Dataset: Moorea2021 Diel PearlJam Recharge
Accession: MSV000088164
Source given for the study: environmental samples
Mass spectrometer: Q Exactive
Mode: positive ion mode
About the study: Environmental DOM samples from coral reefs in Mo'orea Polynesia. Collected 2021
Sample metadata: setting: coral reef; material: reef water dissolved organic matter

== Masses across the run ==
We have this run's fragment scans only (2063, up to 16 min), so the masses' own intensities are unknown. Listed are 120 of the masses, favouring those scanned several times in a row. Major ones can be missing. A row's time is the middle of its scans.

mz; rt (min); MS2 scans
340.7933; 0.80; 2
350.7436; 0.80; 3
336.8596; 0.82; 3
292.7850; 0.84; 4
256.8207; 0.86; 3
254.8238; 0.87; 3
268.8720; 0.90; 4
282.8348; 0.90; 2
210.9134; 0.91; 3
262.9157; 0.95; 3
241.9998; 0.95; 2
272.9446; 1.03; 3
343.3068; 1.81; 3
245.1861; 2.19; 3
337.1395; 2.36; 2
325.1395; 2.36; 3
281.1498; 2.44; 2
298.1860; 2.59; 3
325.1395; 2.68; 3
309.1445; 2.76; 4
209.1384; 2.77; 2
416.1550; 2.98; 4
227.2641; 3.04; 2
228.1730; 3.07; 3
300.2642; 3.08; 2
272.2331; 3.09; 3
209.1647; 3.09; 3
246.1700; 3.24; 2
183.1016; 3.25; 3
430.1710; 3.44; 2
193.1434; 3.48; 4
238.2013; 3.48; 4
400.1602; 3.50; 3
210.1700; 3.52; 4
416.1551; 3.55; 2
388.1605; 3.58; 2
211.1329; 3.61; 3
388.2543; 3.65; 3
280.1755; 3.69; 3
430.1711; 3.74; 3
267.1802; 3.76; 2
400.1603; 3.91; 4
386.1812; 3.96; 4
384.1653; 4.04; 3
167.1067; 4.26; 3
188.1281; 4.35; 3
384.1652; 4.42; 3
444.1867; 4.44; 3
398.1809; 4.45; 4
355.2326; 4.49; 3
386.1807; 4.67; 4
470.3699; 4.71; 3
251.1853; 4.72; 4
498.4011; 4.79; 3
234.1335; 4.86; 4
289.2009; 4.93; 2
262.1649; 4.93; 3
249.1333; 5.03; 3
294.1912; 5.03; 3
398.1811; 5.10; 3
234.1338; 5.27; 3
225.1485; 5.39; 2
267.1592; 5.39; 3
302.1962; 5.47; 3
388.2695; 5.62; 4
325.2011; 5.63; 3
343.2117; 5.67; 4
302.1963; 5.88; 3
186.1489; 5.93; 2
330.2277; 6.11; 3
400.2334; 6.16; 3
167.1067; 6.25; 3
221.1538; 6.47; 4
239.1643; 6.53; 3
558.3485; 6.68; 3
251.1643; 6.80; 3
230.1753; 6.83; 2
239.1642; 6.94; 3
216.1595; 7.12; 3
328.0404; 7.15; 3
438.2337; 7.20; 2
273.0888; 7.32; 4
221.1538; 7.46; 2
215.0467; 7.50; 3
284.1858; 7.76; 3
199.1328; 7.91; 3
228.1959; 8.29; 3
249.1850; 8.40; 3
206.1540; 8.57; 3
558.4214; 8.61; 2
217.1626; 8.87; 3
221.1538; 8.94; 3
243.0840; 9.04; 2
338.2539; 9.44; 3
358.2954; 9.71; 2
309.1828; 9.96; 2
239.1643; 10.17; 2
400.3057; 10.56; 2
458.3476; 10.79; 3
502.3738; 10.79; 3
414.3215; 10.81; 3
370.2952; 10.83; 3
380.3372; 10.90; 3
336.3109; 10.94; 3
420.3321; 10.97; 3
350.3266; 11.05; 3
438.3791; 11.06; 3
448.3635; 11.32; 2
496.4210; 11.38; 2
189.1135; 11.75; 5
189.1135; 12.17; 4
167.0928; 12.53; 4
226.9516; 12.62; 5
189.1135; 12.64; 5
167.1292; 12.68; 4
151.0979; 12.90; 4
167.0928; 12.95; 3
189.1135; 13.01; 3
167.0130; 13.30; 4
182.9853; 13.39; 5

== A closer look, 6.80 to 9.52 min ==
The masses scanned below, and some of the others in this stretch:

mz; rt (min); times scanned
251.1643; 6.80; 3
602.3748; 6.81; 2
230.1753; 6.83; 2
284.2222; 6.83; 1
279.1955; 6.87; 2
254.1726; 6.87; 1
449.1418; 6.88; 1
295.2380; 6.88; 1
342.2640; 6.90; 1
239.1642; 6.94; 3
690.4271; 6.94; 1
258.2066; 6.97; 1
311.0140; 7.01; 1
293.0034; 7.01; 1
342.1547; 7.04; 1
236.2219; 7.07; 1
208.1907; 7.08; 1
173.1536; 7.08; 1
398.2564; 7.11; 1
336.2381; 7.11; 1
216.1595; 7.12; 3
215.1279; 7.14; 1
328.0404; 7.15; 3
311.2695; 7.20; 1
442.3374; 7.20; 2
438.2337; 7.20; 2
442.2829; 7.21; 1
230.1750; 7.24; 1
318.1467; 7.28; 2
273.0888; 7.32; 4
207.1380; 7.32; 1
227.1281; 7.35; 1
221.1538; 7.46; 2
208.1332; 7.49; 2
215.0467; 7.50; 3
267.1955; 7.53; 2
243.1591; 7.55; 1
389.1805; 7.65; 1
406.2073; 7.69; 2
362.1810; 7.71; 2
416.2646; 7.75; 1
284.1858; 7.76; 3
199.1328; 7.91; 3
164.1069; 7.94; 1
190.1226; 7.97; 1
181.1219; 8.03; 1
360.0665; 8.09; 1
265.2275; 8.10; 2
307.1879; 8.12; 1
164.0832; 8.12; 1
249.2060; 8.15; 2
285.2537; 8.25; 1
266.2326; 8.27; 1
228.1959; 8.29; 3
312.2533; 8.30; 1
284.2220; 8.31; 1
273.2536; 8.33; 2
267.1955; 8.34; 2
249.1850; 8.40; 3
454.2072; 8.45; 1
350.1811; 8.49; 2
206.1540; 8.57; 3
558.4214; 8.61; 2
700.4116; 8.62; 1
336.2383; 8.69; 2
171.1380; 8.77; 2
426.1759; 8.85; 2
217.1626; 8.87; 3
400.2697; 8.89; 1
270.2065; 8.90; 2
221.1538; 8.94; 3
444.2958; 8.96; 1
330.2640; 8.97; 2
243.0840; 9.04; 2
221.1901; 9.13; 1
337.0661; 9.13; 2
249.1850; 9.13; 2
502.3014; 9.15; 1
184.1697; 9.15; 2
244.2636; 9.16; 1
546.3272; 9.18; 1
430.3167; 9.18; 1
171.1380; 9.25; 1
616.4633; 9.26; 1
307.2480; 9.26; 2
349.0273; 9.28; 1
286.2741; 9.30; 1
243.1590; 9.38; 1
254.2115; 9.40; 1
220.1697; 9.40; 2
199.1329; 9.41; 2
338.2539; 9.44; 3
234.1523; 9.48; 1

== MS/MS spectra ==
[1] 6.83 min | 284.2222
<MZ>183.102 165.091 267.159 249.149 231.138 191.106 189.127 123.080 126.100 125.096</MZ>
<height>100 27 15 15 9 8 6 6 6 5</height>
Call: Ion formula probably C16H30NO3+. Confidence 0.75.
Peak formulas, by exact mass:
  189.127 C13H17O+
  183.102 C10H15O3+ (C6H15N lost)
  125.096 C8H13O+ (C8H17NO2 lost)
  123.080 C8H11O+ (C8H19NO2 lost)

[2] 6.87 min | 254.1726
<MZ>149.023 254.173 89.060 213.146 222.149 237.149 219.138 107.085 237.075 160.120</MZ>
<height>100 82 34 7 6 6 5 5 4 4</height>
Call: Fragments with one fitting formula: 89.060 C4H9O2+. Often a marker: 89.060 (polyethylene glycol unit); isomers are possible.

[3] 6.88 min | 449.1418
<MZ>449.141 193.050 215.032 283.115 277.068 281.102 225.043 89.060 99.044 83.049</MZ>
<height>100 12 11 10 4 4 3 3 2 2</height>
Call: Likely formula C20H26O10 ([M+Na]+, ion C20H26NaO10+). Confidence 0.82.
Peak formulas, by exact mass:
  449.141 C20H26NaO10+ precursor
  283.115 C12H20NaO6+ (C8H6O4 lost)
  281.102 C14H17O6+ (C6H9NaO4 lost)
  277.068 C12H14NaO6+ (C8H12O4 lost)
  215.032 C10H8NaO4+
  193.050 C10H9O4+
  99.044 C5H7O2+
  89.060 C4H9O2+
  83.049 C5H7O+
Ranked candidates for C20H26O10 [M+Na]+:
  O=C(O)CCCCC(=O)OCCOCCOCCOC(=O)c1ccc(C(=O)O)cc1 (in silico), p=12%
  other, p=88%

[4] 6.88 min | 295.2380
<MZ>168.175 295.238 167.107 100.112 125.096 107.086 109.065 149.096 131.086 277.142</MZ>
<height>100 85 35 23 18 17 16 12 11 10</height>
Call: Ion formula probably C17H31N2O2+. Confidence 0.72.
Peak formulas, by exact mass:
  295.238 C17H31N2O2+ precursor
  168.175 C11H22N+ (C6H9NO2 lost)
  167.107 C10H15O2+ (C7H16N2 lost)
  149.096 C10H13O+ (C7H18N2O lost)
  131.086 C10H11+
  125.096 C8H13O+ (C9H18N2O lost)
  109.065 C7H9O+ (C10H22N2O lost)
  107.086 C8H11+ (C9H20N2O2 lost)
  100.112 C6H14N+ (C11H17NO2 lost)

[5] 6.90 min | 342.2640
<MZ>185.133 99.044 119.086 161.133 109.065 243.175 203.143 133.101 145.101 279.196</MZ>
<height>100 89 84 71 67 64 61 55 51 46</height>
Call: Ion formula probably C19H36NO4+. Confidence 0.52.
Peak formulas, by exact mass:
  279.196 C17H27O3+
  243.175 C17H23O+
  185.133 C14H17+
  161.133 C12H17+
  145.101 C11H13+
  133.101 C10H13+
  119.086 C9H11+
  109.065 C7H9O+
  99.044 C5H7O2+

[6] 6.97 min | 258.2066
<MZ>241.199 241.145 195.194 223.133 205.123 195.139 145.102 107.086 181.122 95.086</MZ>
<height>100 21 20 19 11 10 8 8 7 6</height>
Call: Ion formula probably C14H28NO3+. Some main peaks are unassigned, so the spectrum may be mixed.

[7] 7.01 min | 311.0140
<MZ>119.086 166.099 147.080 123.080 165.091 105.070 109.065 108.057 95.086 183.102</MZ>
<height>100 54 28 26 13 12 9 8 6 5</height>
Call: Fragments with one fitting formula: 109.065 C7H9O+, 105.070 C8H9+, 95.086 C7H11+.

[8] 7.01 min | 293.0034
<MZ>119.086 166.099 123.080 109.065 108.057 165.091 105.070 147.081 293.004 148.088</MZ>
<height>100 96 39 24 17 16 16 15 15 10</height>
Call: Unknown.

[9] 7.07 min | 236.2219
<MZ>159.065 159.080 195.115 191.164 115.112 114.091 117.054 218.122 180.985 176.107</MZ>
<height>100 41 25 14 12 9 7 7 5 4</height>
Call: Precursor loses C2H7N to 191.164.

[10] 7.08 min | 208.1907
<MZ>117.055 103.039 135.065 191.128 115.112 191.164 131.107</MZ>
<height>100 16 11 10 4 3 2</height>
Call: Ion formula probably C10H26NO3+. A better scan would help confirm this. Some main peaks are unassigned, so the spectrum may be mixed.

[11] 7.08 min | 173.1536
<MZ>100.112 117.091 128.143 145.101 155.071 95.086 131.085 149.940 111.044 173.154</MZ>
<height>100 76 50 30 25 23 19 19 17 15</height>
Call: Precursor loses C4H8 to 117.091. Fragments with one fitting formula: 128.143 C8H18N+, 117.091 C6H13O2+, 100.112 C6H14N+.

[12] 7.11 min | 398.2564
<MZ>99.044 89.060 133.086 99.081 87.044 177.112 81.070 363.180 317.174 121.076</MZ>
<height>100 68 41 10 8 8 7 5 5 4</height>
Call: Fragments with one fitting formula: 133.086 C6H13O3+, 99.081 C6H11O+, 99.044 C5H7O2+, 89.060 C4H9O2+, 87.044 C4H7O2+, 81.070 C6H9+. Often a marker: 133.086 (polyethylene glycol unit), 89.060 (polyethylene glycol unit); isomers are possible.

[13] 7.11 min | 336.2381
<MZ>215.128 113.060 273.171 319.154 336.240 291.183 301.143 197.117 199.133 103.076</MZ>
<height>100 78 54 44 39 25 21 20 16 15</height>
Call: Ion formula probably C16H34NO6+. A better scan would help confirm this.

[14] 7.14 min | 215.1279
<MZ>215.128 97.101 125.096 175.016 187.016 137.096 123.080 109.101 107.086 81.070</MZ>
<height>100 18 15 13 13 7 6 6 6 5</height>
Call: Likely formula C11H18O4 ([M+H]+, ion C11H19O4+). Confidence 0.79.
Peak formulas, by exact mass:
  215.128 C11H19O4+ precursor
  137.096 C9H13O+ (C2H6O3 lost)
  125.096 C8H13O+ (C3H6O3 lost)
  123.080 C8H11O+ (C3H8O3 lost)
  109.101 C8H13+ (C3H6O4 lost)
  107.086 C8H11+ (C3H8O4 lost)
  97.101 C7H13+ (C4H6O4 lost)
  81.070 C6H9+ (C5H10O4 lost)

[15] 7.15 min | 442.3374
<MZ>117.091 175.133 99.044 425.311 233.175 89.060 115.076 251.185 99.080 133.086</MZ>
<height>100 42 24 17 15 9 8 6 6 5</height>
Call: [M+NH4]+ of C21H44O8, probably PPG (7), CC(O)COC(C)COC(C)COC(C)COC(C)COC(C)COC(C)CO. Confidence 0.75. Class: Organooxygen compounds.
Peak formulas, by exact mass:
  425.311 C21H45O8+ (NH3 lost)
  251.185 C12H27O5+ (C9H21NO3 lost)
  233.175 C12H25O4+
  175.133 C9H19O3+
  133.086 C6H13O3+
  117.091 C6H13O2+
  115.076 C6H11O2+
  99.080 C6H11O+
  99.044 C5H7O2+
  89.060 C4H9O2+ (piece *COC(C)CO)
Ranked candidates for C21H44O8 [M+NH4]+:
  PPG (7), CC(O)COC(C)COC(C)COC(C)COC(C)COC(C)COC(C)CO, p=75%
  CC(O)COCC(C)OCC(C)OCC(C)OCC(C)OCC(C)OCC(C)O, p=4%
  other, p=21%

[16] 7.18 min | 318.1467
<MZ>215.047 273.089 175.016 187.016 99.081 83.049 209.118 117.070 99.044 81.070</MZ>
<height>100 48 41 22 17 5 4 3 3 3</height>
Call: Precursor loses C2H7N to 273.089. Candidate ion formulas, none certain: C14H25NO5P+, score 0.56. Top candidate: [M+H]+ of C14H24NO5P. If C14H25NO5P+: assigned product ions: 273.089 C12H18O5P+, 215.047 C9H12O4P+, 187.016 C7H8O4P+, 175.016 C6H8O4P+, 99.081 C6H11O+, 83.049 C5H7O+.

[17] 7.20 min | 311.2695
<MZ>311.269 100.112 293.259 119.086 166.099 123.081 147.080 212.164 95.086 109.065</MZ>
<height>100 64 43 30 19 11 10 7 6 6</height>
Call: The ion is C18H35N2O2+. Confidence 0.99.
Peak formulas, by exact mass:
  311.269 C18H35N2O2+ precursor
  293.259 C18H33N2O+ (H2O lost)
  212.164 C12H22NO2+ (C6H13N lost)
  166.099 C10H14O2+•
  147.080 C10H11O+
  123.081 C8H11O+ (C10H24N2O lost)
  119.086 C9H11+
  109.065 C7H9O+
  100.112 C6H14N+
  95.086 C7H11+

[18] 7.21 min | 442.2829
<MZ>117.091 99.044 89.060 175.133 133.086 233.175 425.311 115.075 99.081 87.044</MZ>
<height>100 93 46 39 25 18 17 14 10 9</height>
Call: Fragments with one fitting formula: 133.086 C6H13O3+, 117.091 C6H13O2+, 115.075 C6H11O2+, 99.081 C6H11O+, 99.044 C5H7O2+, 89.060 C4H9O2+, 87.044 C4H7O2+. Often a marker: 133.086 (polyethylene glycol unit), 89.060 (polyethylene glycol unit); isomers are possible. Candidate ion formulas, none certain: C20H44NO7S+, score 0.08.

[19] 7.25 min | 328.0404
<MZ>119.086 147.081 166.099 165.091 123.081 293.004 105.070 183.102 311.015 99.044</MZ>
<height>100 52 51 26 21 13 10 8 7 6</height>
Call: Precursor loses H2O + NH3 to 293.004. Fragments with one fitting formula: 123.081 C8H11O+, 119.086 C9H11+, 105.070 C8H9+, 99.044 C5H7O2+. Candidate ion formulas, none certain: C14H15ClNO4S+, score 0.44.

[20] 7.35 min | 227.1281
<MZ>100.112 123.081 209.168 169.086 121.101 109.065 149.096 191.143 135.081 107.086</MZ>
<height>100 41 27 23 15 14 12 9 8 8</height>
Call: Likely formula C12H18O4 ([M+H]+, ion C12H19O4+).

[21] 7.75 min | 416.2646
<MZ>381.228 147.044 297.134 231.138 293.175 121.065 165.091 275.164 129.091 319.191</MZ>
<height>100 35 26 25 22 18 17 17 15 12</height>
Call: Likely formula C21H34O7 ([M+NH4]+, ion C21H38NO7+). Confidence 0.97. Class: Organooxygen compounds.
Peak formulas, by exact mass:
  381.228 C21H33O6+ (H2O + NH3 lost)
  319.191 C19H27O4+
  165.091 C10H13O2+
  147.044 C9H7O2+
  129.091 C7H13O2+
  121.065 C8H9O+

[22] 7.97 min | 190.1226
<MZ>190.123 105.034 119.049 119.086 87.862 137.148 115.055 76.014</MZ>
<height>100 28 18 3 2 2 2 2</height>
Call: The ion is C12H16NO+. Confidence 1.00.
Peak formulas, by exact mass:
  190.123 C12H16NO+ precursor
  119.086 C9H11+ (C3H5NO lost)
  119.049 C8H7O+ (C4H9N lost)
  115.055 C9H7+ (C3H9NO lost)
  105.034 C7H5O+ (C5H11N lost)

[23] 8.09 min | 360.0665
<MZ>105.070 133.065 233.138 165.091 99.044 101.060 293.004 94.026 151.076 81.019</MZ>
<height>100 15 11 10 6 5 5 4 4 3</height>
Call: Fragments with one fitting formula: 105.070 C8H9+, 101.060 C5H9O2+, 99.044 C5H7O2+.

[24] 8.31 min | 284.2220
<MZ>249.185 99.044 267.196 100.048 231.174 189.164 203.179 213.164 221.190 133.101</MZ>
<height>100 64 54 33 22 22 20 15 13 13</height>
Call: The ion is C16H30NO3+. Confidence 1.00.
Peak formulas, by exact mass:
  267.196 C16H27O3+ (NH3 lost)
  249.185 C16H25O2+ (H2O + NH3 lost)
  231.174 C16H23O+ (2 H2O + NH3 lost)
  221.190 C15H25O+ (CH5NO2 lost)
  213.164 C16H21+
  203.179 C15H23+
  189.164 C14H21+
  133.101 C10H13+
  99.044 C5H7O2+ (C11H23NO lost)

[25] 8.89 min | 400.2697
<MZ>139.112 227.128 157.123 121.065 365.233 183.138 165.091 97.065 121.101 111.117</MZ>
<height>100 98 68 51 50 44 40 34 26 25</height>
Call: The ion is C21H38NO6+. Confidence 0.99.
Peak formulas, by exact mass:
  365.233 C21H33O5+ (H2O + NH3 lost)
  227.128 C12H19O4+ (C9H19NO2 lost)
  183.138 C11H19O2+
  165.091 C10H13O2+
  157.123 C9H17O2+
  139.112 C9H15O+
  121.101 C9H13+
  121.065 C8H9O+
  111.117 C8H15+
  97.065 C6H9O+

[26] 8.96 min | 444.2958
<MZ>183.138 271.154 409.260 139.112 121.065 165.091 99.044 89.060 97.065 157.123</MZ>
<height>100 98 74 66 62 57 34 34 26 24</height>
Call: Likely formula C23H38O7 ([M+NH4]+, ion C23H42NO7+). Confidence 0.99.
Peak formulas, by exact mass:
  409.260 C23H37O6+ (H2O + NH3 lost)
  271.154 C14H23O5+ (C9H19NO2 lost)
  183.138 C11H19O2+
  165.091 C10H13O2+
  157.123 C9H17O2+
  139.112 C9H15O+
  121.065 C8H9O+
  99.044 C5H7O2+
  97.065 C6H9O+
  89.060 C4H9O2+

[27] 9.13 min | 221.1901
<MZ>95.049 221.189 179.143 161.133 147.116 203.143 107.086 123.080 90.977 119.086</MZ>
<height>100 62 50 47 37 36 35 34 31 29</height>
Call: The ion is C15H25O+. Confidence 1.00.
Peak formulas, by exact mass:
  221.189 C15H25O+ precursor
  179.143 C12H19O+ (C3H6 lost)
  161.133 C12H17+ (C3H8O lost)
  147.116 C11H15+ (C4H10O lost)
  123.080 C8H11O+ (C7H14 lost)
  119.086 C9H11+ (C6H14O lost)
  107.086 C8H11+ (C7H14O lost)
  95.049 C6H7O+ (C9H18 lost)

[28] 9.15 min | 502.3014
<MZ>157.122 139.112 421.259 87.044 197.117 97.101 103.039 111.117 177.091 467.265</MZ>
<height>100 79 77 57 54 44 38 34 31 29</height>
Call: Likely formula C25H40O9 ([M+NH4]+, ion C25H44NO9+). Confidence 0.93.
Peak formulas, by exact mass:
  467.265 C25H39O8+ (H2O + NH3 lost)
  421.259 C24H37O6+
  197.117 C11H17O3+
  177.091 C11H13O2+
  157.122 C9H17O2+
  139.112 C9H15O+
  111.117 C8H15+
  103.039 C4H7O3+
  97.101 C7H13+
  87.044 C4H7O2+

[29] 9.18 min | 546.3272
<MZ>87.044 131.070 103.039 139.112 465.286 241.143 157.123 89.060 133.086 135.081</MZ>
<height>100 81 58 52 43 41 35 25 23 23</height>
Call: Likely formula C27H44O10 ([M+NH4]+, ion C27H48NO10+). Confidence 0.96.
Peak formulas, by exact mass:
  465.286 C26H41O7+
  241.143 C13H21O4+
  157.123 C9H17O2+
  139.112 C9H15O+
  135.081 C9H11O+
  133.086 C6H13O3+
  131.070 C6H11O3+
  103.039 C4H7O3+
  89.060 C4H9O2+
  87.044 C4H7O2+

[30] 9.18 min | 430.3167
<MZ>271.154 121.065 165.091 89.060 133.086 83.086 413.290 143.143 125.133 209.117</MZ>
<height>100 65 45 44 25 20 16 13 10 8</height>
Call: The ion is C23H44NO6+. Confidence 1.00.
Peak formulas, by exact mass:
  413.290 C23H41O6+ (NH3 lost)
  271.154 C14H23O5+ (C9H21NO lost)
  209.117 C12H17O3+
  165.091 C10H13O2+
  143.143 C9H19O+
  125.133 C9H17+
  121.065 C8H9O+
  83.086 C6H11+

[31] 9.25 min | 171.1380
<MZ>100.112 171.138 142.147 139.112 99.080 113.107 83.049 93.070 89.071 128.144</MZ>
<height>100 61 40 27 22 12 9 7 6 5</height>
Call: Likely formula C10H18O2 ([M+H]+, ion C10H19O2+). Some main peaks are unassigned, so the spectrum may be mixed.

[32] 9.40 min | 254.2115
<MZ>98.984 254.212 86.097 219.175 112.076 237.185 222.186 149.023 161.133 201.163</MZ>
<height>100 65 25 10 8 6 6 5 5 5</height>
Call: Ion formula probably C15H28NO2+. Some main peaks are unassigned, so the spectrum may be mixed.

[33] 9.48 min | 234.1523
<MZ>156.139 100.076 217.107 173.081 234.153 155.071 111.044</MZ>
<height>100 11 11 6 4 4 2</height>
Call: Candidate ion formulas, none certain: C11H24NO2S+, score 0.74. Top candidate: [M+H]+ of C11H23NO2S. If C11H24NO2S+: fragment formulas: 156.139 C9H18NO+, 100.076 C5H10NO+.

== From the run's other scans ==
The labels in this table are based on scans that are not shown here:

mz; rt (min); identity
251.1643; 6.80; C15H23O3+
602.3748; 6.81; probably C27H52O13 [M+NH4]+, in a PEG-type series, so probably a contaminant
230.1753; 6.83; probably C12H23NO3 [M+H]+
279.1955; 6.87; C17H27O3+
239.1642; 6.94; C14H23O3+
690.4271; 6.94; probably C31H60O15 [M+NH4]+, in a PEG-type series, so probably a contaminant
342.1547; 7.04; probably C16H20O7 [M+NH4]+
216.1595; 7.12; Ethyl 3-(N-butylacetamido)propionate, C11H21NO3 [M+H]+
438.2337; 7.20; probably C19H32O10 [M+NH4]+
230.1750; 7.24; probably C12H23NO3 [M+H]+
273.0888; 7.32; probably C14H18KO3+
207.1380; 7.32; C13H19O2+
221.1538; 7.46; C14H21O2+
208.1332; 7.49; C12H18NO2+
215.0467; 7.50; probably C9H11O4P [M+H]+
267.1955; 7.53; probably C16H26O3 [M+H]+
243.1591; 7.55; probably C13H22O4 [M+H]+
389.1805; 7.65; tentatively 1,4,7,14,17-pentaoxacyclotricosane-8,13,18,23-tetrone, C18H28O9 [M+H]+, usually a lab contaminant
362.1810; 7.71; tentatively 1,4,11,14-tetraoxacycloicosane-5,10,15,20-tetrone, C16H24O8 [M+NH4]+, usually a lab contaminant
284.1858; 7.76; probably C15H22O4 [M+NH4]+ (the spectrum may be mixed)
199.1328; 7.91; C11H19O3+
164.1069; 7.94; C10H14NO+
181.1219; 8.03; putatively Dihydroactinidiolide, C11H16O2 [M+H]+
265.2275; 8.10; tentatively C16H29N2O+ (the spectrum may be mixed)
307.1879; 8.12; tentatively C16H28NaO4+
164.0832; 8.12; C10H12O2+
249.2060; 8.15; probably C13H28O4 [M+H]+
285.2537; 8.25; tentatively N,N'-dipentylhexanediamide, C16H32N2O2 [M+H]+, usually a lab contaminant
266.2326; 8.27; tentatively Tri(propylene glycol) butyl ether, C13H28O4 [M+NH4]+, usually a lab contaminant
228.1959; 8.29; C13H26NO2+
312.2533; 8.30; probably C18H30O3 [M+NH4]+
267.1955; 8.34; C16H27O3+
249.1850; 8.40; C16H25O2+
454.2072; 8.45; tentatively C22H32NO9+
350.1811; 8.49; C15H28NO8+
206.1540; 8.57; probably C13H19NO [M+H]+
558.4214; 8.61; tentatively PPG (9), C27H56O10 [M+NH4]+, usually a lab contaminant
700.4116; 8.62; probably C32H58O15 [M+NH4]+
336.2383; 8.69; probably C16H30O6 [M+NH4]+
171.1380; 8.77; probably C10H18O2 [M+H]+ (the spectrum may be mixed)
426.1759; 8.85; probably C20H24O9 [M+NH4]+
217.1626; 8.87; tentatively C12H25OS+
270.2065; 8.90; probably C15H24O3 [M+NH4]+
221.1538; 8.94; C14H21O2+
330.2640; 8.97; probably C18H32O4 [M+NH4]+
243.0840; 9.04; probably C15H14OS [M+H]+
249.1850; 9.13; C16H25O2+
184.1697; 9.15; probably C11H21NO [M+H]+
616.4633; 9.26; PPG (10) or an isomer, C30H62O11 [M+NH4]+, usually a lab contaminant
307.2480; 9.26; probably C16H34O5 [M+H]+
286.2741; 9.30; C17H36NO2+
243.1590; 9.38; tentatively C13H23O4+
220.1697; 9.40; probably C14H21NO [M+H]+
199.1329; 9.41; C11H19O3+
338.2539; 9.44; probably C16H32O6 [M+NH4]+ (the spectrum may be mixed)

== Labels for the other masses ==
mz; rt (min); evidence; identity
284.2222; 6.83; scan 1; tentatively C16H30NO3+
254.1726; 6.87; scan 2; unlabelled
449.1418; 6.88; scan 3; probably C20H26O10 [M+Na]+
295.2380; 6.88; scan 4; tentatively C17H31N2O2+
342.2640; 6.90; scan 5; tentatively C19H36NO4+
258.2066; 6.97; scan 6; tentatively C14H28NO3+ (the spectrum may be mixed)
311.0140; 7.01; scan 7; unlabelled
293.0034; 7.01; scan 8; unlabelled
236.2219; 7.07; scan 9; unlabelled
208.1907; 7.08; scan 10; tentatively C10H26NO3+ (the spectrum may be mixed)
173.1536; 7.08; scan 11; unlabelled
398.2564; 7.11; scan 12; unlabelled
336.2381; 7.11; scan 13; tentatively C16H34NO6+
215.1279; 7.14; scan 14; probably C11H18O4 [M+H]+
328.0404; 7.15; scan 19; unlabelled
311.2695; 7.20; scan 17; C18H35N2O2+
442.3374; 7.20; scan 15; likely PPG (7), C21H44O8 [M+NH4]+, usually a lab contaminant
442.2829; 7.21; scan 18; unlabelled
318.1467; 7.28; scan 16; unlabelled
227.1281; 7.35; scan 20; probably C12H18O4 [M+H]+
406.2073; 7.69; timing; probably [M+NH4]+ of the molecule that gives 389.1805 (C18H28O9), usually a lab contaminant
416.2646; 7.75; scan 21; probably C21H34O7 [M+NH4]+
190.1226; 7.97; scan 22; C12H16NO+
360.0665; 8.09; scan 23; unlabelled
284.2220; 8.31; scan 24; C16H30NO3+
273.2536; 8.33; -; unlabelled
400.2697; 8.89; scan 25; C21H38NO6+
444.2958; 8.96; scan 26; probably C23H38O7 [M+NH4]+
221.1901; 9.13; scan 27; C15H25O+
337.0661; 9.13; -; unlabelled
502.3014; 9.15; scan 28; probably C25H40O9 [M+NH4]+
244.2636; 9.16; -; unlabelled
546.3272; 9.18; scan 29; probably C27H44O10 [M+NH4]+
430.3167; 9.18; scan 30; C23H44NO6+
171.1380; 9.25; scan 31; probably C10H18O2 [M+H]+ (the spectrum may be mixed)
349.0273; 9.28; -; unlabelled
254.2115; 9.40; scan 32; tentatively C15H28NO2+ (the spectrum may be mixed)
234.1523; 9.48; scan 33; unlabelled

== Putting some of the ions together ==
- At 7.65 min, 2 masses probably come from one molecule, tentatively 1,4,7,14,17-pentaoxacyclotricosane-8,13,18,23-tetrone (C18H28O9), usually a lab contaminant: 389.1805 [M+H]+ and 406.2073 [M+NH4]+.